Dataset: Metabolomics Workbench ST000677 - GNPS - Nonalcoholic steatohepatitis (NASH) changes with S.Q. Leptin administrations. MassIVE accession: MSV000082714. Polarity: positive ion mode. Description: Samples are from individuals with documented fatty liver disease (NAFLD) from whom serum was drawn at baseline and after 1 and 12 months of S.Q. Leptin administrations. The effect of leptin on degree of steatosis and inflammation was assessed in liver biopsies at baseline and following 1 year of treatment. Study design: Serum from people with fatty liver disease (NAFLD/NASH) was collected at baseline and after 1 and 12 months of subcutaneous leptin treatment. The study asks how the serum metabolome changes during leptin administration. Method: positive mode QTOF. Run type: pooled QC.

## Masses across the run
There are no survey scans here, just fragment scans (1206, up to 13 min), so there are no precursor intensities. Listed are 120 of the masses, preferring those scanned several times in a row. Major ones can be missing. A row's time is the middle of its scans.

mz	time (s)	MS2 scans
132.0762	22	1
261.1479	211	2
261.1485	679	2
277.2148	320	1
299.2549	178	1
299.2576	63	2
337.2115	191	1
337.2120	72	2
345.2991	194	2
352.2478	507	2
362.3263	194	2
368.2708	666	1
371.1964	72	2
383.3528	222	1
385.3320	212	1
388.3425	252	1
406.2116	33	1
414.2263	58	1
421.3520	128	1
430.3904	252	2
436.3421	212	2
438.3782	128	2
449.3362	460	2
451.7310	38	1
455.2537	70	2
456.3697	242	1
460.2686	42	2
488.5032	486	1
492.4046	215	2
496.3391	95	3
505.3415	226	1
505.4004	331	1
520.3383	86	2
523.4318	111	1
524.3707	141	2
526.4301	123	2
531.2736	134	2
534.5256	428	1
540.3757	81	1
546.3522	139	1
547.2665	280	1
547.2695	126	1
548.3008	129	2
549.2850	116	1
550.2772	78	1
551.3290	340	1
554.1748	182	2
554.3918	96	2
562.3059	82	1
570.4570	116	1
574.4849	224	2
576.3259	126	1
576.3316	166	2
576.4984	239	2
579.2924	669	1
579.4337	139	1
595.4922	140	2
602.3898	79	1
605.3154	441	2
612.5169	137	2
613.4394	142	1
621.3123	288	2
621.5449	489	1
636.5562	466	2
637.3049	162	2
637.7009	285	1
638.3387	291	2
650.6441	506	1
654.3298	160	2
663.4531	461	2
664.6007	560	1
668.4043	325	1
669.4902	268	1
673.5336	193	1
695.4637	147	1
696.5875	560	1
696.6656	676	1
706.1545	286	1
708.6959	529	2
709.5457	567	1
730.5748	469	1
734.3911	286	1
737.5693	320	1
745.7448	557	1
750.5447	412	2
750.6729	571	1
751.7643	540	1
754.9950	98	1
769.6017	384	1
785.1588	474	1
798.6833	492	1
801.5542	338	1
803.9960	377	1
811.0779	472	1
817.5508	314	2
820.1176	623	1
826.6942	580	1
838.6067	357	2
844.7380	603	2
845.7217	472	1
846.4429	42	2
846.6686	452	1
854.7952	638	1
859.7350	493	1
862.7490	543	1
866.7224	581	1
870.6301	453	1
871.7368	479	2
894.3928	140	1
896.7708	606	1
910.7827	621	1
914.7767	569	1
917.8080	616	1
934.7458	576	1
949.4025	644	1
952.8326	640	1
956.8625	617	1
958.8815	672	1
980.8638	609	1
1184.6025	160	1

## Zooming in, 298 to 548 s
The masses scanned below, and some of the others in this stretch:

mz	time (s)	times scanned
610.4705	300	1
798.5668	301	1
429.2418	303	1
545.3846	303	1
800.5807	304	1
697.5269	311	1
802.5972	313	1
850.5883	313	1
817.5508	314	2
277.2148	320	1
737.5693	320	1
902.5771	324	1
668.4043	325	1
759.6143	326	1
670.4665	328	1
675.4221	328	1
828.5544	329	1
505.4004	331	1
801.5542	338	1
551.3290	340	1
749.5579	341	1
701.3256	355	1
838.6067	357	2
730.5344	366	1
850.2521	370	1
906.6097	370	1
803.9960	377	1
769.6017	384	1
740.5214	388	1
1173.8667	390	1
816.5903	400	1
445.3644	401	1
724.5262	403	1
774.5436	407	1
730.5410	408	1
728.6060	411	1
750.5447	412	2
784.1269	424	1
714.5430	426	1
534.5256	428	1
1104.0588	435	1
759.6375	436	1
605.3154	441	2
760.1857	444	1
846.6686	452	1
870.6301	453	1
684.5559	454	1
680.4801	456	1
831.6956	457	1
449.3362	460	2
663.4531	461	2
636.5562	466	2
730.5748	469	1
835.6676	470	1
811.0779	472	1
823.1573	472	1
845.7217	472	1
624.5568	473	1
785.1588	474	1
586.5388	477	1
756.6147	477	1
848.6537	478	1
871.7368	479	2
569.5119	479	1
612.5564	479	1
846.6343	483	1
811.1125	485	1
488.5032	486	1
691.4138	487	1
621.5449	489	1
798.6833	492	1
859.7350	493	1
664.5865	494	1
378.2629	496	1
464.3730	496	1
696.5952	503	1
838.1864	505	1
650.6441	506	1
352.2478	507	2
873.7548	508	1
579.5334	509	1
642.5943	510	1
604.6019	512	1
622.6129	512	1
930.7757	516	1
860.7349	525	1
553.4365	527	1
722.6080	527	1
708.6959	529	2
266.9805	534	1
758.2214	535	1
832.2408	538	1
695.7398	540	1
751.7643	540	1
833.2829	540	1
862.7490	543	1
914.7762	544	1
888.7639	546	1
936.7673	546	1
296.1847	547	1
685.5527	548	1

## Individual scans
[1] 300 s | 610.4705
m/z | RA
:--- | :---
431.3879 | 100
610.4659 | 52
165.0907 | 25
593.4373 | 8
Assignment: [M+NH4]+ of C35H60O7; a weak lead is Cc1c(C)c2c(c(C)c1OC1OC(CO)C(O)C(O)C1O)CCC(C)(CCCC(C)CCCC(C)CCCC(C)C)O2 or something close to it. Confidence 0.68. Likely class: Prenol lipids.
Peak assignments: 165.0907 C10H13O2+ | 431.3879 C29H51O2+ | 610.4659 C35H64NO7+ precursor

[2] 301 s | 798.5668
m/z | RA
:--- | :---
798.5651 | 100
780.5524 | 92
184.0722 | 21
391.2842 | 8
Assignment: Ion C44H81NO9P+, likely [M+H]+ of C44H80NO9P; structure open. Confidence 0.91. Likely class: Glycerophospholipids.
Peak assignments: 184.0722 C5H15NO4P+ | 391.2842 C24H39O4+ | 780.5524 C44H79NO8P+ (H2O lost) | 798.5651 C44H81NO9P+ precursor

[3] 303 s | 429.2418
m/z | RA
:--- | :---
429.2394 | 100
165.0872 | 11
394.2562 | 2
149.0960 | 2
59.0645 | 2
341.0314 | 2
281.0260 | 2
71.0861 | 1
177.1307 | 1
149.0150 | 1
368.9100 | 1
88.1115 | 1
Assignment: Fragments with one fitting formula: 88.1115 C5H14N+, 71.0861 C5H11+. Candidate ion formulas, none certain: C21H37N2O5S+ 0.10.

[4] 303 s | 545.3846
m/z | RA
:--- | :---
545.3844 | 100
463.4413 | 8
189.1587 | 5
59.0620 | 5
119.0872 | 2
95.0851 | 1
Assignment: Best ion formula, uncertain: C33H53O6+.

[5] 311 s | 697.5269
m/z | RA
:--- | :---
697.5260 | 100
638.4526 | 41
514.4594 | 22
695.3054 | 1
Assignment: Lipid SM 32:1;O2 (C37H75N2O6P, [M+Na]+); chains and positions are not fixed. Confidence 0.96.
Peak assignments: 638.4526 C34H66NNaO6P+ (C3H9N lost) | 697.5260 C37H75N2NaO6P+ precursor

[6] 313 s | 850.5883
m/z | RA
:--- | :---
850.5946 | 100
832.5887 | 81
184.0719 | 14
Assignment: Probably PC 40:6;O, C48H84NO9P, as [M+H]+. Confidence 0.86.
Peak assignments: 832.5887 C48H83NO8P+ (H2O lost) | 850.5946 C48H85NO9P+ precursor

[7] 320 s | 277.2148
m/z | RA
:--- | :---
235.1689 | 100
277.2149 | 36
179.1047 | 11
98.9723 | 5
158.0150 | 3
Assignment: Losses from the precursor: C3H6 to 235.1689. Candidate ion formulas, none certain: C13H30ClN4+ 0.11.

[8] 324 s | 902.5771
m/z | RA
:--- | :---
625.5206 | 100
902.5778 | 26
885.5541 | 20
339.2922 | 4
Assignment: Ion C47H85NO13P+, likely [M+NH4]+ of C47H81O13P; structure open. Confidence 1.00.
Peak assignments: 625.5206 C41H69O4+ | 902.5778 C47H85NO13P+ precursor

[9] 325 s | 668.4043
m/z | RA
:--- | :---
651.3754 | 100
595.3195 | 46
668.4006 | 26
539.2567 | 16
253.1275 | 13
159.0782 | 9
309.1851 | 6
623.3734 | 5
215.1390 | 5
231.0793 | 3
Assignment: Losses from the precursor: NH3 to 651.3754. Candidate ion formulas, none certain: C41H54N3O5+ 0.39.

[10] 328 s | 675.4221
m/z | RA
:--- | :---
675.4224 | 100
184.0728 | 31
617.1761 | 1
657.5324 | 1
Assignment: Candidate ion formulas, none certain: C40H60NaO7+ 0.10.

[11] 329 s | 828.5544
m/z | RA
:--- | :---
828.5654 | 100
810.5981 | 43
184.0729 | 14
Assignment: Best ion formula, uncertain: C48H79NO8P+.

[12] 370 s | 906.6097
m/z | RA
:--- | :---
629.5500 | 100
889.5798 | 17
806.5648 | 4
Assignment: Ion C47H89NO13P+, likely [M+NH4]+ of C47H85O13P; structure open. Confidence 0.82. Likely class: Glycerophospholipids.
Peak assignments: 629.5500 C41H73O4+ | 889.5798 C47H86O13P+ (NH3 lost)

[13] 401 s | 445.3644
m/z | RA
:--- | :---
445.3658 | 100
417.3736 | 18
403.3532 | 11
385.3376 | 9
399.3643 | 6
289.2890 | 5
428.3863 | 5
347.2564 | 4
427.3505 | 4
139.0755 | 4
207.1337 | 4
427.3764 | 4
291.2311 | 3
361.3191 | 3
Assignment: Losses from the precursor: C2H2O to 403.3532.

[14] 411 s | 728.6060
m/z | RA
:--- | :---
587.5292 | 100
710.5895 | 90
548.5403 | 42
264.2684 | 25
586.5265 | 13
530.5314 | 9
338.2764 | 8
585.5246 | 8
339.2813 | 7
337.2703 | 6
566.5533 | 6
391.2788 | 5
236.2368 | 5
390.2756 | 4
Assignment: Ion formula C42H82NO8+; adduct and structure open. Confidence 1.00.
Peak assignments: 236.2368 C16H30N+ | 264.2684 C18H34N+ | 530.5314 C36H68NO+ | 548.5403 C36H70NO2+ | 566.5533 C36H72NO3+ | 585.5246 C39H69O3+ | 710.5895 C42H80NO7+ (H2O lost)

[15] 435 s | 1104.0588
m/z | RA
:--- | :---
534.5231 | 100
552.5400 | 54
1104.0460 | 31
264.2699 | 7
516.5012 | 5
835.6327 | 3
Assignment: Best ion formula, uncertain: C70H139N2O6+. Some main peaks are unassigned, so the spectrum may be mixed.

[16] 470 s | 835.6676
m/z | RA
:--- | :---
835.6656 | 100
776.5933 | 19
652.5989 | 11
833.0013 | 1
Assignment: Probably SM 42:2;O2, C47H93N2O6P, as [M+Na]+. Confidence 0.82.
Peak assignments: 776.5933 C44H84NNaO6P+ (C3H9N lost) | 835.6656 C47H93N2NaO6P+ precursor

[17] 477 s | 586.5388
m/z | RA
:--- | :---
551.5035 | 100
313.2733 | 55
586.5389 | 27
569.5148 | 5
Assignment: [M+NH4]+ of DG 16:0_16:0, C35H68O5 (rule-based lipid annotation).
Peak assignments: 313.2733 C19H37O3+ | 551.5035 C35H67O4+ (H2O + NH3 lost) | 569.5148 C35H69O5+ (NH3 lost) | 586.5389 C35H72NO5+ precursor

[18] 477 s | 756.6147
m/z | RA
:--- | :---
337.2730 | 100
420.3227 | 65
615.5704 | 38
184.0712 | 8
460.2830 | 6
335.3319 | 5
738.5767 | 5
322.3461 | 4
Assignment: Candidate ion formulas, none certain: C47H82NO6+ 0.53. If C47H82NO6+: fragment formulas: 615.5704 C41H75O3+, 337.2730 C21H37O3+, 335.3319 C23H43O+, 322.3461 C22H44N+.

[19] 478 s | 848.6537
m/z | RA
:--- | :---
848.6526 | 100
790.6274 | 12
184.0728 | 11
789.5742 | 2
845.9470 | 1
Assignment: Ion C50H91NO7P+, likely [M+H]+ of C50H90NO7P; structure open. Confidence 0.83.
Peak assignments: 184.0728 C5H15NO4P+ | 790.6274 C48H87O6P+• | 848.6526 C50H91NO7P+ precursor

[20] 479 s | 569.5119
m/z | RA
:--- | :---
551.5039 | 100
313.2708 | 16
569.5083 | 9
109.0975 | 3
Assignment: Elutes with scan 17, and the two masses fit one molecule, C35H68O5, as [M+NH4]+ there and [M+H]+ here. So this ion is probably C35H69O5+.
Peak assignments: 551.5039 C35H67O4+ (H2O lost) | 569.5083 C35H69O5+ precursor

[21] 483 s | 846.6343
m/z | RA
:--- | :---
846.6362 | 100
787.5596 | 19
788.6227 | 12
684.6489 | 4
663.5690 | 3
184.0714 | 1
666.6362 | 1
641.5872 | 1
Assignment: Ion C48H90NNaO7P+, likely [M+Na]+ of C48H90NO7P; structure open. Confidence 0.89. Likely class: Glycerophospholipids.
Peak assignments: 666.6362 C42H84NO4+ | 787.5596 C45H81NaO7P+ (C3H9N lost) | 846.6362 C48H90NNaO7P+ precursor

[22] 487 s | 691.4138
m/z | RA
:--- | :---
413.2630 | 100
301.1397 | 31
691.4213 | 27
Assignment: Best ion formula, uncertain: C40H60NaO8+. This scan alone may not settle the call.

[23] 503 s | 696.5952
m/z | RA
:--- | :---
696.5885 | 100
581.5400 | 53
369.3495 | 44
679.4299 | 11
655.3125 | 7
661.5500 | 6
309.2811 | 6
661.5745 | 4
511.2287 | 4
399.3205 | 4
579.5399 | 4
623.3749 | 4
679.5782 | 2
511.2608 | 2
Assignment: Best ion formula, uncertain: C45H78NO4+. This spectrum alone may not be enough to confirm it. Confidence 0.55.
Peak assignments: 369.3495 C27H45+ | 696.5885 C45H78NO4+ precursor

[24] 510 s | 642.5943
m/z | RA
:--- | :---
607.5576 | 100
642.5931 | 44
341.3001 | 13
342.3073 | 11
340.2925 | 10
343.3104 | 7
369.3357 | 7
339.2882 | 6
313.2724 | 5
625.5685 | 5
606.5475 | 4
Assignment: Ion formula C39H78NO5+; adduct and structure open. What was isolated is the M+2 isotope of that ion.

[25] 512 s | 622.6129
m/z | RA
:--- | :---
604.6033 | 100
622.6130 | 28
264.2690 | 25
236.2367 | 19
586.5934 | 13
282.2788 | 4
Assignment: Tentatively the lipid Cer 40:1;O2 (C40H79NO3, [M+H]+). Confidence 0.56.
Peak assignments: 236.2367 C16H30N+ | 264.2690 C18H34N+ | 282.2788 C18H36NO+ | 586.5934 C40H76NO+ (2 H2O lost) | 604.6033 C40H78NO2+ (H2O lost) | 622.6130 C40H80NO3+ precursor

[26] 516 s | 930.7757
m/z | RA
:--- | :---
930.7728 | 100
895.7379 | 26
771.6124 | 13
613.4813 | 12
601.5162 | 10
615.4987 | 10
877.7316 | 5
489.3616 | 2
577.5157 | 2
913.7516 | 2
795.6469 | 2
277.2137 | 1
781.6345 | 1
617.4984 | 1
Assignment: Ion C57H104NO8+, likely [M+NH4]+ of C57H100O8; structure open. Confidence 0.93. Likely class: Glycerolipids.
Peak assignments: 577.5157 C37H69O4+ | 601.5162 C39H69O4+ | 613.4813 C39H65O5+ | 615.4987 C39H67O5+ | 617.4984 C35H69O8+ | 771.6124 C48H83O7+ | 877.7316 C57H97O6+ (2 H2O + NH3 lost) | 895.7379 C57H99O7+ (H2O + NH3 lost) | 913.7516 C57H101O8+ (NH3 lost) | 930.7728 C57H104NO8+ precursor

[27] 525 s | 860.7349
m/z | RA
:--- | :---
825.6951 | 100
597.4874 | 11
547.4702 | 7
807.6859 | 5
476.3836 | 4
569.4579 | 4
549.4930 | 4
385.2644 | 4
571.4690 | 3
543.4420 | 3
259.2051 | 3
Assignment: Ion C53H98NO7+, likely [M+NH4]+ of C53H94O7; structure open. Confidence 0.93. Likely class: Glycerolipids.
Peak assignments: 547.4702 C35H63O4+ | 807.6859 C53H91O5+ (2 H2O + NH3 lost) | 825.6951 C53H93O6+ (H2O + NH3 lost)

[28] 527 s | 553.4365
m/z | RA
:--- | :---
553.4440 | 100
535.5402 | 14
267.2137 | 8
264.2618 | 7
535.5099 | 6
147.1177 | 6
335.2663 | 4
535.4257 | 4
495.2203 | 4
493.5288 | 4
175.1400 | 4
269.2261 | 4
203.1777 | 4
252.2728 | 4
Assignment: Losses from the precursor: H2O to 535.4257. Fragments with one fitting formula: 147.1177 C11H15+.

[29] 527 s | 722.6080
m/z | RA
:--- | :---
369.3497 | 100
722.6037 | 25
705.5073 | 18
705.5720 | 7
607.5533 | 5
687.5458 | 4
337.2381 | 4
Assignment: Probably CE 20:4;O2, C47H76O4, as [M+NH4]+. Confidence 0.85.
Peak assignments: 369.3497 C27H45+ | 722.6037 C47H80NO4+ precursor

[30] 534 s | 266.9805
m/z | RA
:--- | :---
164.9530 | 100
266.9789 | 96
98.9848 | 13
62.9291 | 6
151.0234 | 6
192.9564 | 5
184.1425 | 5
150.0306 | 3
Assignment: Likely inorganic or metal-containing ion. Confidence 0.80.

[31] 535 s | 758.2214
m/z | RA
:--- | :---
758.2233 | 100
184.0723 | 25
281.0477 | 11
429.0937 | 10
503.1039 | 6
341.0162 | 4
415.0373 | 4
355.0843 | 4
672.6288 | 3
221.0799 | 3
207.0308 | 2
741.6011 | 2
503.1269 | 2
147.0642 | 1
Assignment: Likely siloxane background ion. Confidence 0.95.

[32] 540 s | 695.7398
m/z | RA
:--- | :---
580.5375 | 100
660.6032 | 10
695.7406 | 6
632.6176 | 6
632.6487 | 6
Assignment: Likely inorganic or metal-containing ion. Confidence 0.80.

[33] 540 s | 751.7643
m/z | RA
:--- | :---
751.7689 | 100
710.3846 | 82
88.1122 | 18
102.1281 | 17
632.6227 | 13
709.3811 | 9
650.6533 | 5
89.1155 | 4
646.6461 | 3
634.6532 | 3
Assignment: Fragments with one fitting formula: 102.1281 C6H16N+, 88.1122 C5H14N+.

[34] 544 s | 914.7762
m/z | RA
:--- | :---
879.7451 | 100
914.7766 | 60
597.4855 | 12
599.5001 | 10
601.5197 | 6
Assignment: Best ion formula, uncertain: C57H104NO7+.
Peak assignments: 597.4855 C39H65O4+ | 599.5001 C39H67O4+ | 601.5197 C39H69O4+ | 879.7451 C57H99O6+ (H2O + NH3 lost) | 914.7766 C57H104NO7+ precursor

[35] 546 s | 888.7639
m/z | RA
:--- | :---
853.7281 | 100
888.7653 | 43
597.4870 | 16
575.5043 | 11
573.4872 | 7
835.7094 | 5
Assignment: Ion C55H102NO7+, likely [M+NH4]+ of C55H98O7; structure open. Confidence 0.99. Likely class: Glycerolipids.
Peak assignments: 573.4872 C37H65O4+ | 575.5043 C37H67O4+ | 853.7281 C55H97O6+ (H2O + NH3 lost) | 888.7653 C55H102NO7+ precursor

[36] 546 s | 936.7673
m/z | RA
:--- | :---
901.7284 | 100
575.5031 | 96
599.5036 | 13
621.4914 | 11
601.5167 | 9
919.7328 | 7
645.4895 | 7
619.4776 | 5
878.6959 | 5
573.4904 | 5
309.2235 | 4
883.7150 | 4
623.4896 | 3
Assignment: Best ion formula, uncertain: C59H102NO7+.
Peak assignments: 575.5031 C37H67O4+ | 599.5036 C39H67O4+ | 601.5167 C39H69O4+ | 901.7284 C59H97O6+ (H2O + NH3 lost) | 919.7328 C59H99O7+ (NH3 lost)

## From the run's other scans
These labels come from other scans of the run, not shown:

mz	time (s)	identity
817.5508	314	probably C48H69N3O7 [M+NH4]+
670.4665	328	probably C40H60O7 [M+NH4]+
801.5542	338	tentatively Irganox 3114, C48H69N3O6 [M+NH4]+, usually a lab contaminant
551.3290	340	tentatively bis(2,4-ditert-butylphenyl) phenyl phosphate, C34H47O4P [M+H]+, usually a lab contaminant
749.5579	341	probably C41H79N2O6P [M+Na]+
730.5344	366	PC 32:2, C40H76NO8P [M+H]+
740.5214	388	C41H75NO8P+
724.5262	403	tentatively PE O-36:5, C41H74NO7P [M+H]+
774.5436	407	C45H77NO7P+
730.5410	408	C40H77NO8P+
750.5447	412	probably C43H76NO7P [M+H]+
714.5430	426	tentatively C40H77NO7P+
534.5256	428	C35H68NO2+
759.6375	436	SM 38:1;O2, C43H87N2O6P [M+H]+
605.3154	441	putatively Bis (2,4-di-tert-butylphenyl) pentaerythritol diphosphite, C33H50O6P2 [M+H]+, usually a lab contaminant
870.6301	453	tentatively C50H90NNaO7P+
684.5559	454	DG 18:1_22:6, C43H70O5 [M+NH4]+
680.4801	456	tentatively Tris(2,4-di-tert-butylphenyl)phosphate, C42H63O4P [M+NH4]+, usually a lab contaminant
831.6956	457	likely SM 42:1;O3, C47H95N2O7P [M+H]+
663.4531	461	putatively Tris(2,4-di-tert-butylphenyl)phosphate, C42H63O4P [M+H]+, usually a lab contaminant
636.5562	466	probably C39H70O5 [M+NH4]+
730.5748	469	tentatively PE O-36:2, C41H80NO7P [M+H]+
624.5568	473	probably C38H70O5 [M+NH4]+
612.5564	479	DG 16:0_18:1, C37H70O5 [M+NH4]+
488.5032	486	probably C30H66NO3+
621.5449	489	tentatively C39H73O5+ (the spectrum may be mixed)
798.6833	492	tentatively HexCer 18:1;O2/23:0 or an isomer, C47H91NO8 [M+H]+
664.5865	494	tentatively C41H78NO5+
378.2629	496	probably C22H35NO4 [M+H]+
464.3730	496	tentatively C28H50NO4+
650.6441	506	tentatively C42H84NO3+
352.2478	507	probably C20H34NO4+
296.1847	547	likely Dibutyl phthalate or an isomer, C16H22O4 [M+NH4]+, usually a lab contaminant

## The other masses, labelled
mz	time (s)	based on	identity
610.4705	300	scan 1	tentatively Cc1c(C)c2c(c(C)c1OC1OC(CO)C(O)C(O)C1O)CCC(C)(CCCC(C)CCCC(C)CCCC(C)C)O2 or an isomer, C35H60O7 [M+NH4]+
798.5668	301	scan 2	probably C44H80NO9P [M+H]+
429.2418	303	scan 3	no label
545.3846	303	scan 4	tentatively C33H53O6+
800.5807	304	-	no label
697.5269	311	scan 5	SM 32:1;O2, C37H75N2O6P [M+Na]+
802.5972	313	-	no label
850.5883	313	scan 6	likely PC 40:6;O, C48H84NO9P [M+H]+
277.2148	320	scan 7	no label
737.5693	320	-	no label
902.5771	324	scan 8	probably C47H81O13P [M+NH4]+
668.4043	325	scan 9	no label
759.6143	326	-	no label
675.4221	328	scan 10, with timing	probably [M+Na]+ of the molecule that gives 670.4665 (C40H60O7)
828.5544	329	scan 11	tentatively C48H79NO8P+
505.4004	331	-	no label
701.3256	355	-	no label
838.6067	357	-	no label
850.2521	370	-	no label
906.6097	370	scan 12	probably C47H85O13P [M+NH4]+
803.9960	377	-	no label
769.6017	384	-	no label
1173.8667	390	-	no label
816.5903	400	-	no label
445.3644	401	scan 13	no label
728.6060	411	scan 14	C42H82NO8+
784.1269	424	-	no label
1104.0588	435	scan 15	tentatively C70H139N2O6+ (the spectrum may be mixed)
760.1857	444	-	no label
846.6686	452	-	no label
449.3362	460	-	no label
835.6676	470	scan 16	likely SM 42:2;O2, C47H93N2O6P [M+Na]+
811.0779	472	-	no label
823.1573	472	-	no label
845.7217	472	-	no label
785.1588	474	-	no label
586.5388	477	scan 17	DG 16:0_16:0, C35H68O5 [M+NH4]+
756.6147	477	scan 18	no label
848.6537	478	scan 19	probably C50H90NO7P [M+H]+
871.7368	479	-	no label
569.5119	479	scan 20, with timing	probably [M+H]+ of the molecule that gives 586.5388 (DG 16:0_16:0)
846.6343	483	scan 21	probably C48H90NO7P [M+Na]+
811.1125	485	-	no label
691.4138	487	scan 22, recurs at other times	tentatively C40H60NaO8+ (perhaps background, or a peak's tail)
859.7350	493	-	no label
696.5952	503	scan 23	tentatively C45H78NO4+
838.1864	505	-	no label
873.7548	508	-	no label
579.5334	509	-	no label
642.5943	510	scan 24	perhaps an isotope peak of C39H78NO5+
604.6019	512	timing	probably [M+H-H2O]+ of the molecule that gives 622.6129 (tentatively Cer 40:1;O2)
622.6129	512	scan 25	tentatively Cer 40:1;O2, C40H79NO3 [M+H]+
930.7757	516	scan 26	probably C57H100O8 [M+NH4]+
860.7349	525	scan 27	probably C53H94O7 [M+NH4]+
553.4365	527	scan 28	no label
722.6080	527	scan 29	likely CE 20:4;O2, C47H76O4 [M+NH4]+
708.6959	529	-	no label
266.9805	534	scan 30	probably an inorganic or metal-containing ion
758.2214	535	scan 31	probably a siloxane background ion
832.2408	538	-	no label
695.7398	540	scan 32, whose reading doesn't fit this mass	no label
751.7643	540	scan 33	no label
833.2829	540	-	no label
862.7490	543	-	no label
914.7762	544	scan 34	tentatively C57H104NO7+
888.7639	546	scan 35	probably C55H98O7 [M+NH4]+
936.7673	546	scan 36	tentatively C59H102NO7+
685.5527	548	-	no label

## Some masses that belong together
- At 328 s, 2 masses probably come from one molecule, C40H60O7: 670.4665 [M+NH4]+ and 675.4221 [M+Na]+.
- At 477 s, 2 masses probably come from one molecule, DG 16:0_16:0 (C35H68O5): 586.5388 [M+NH4]+ and 569.5119 [M+H]+.
- At 512 s, 2 masses probably come from one molecule, tentatively Cer 40:1;O2 (C40H79NO3): 622.6129 [M+H]+ and 604.6019 [M+H-H2O]+.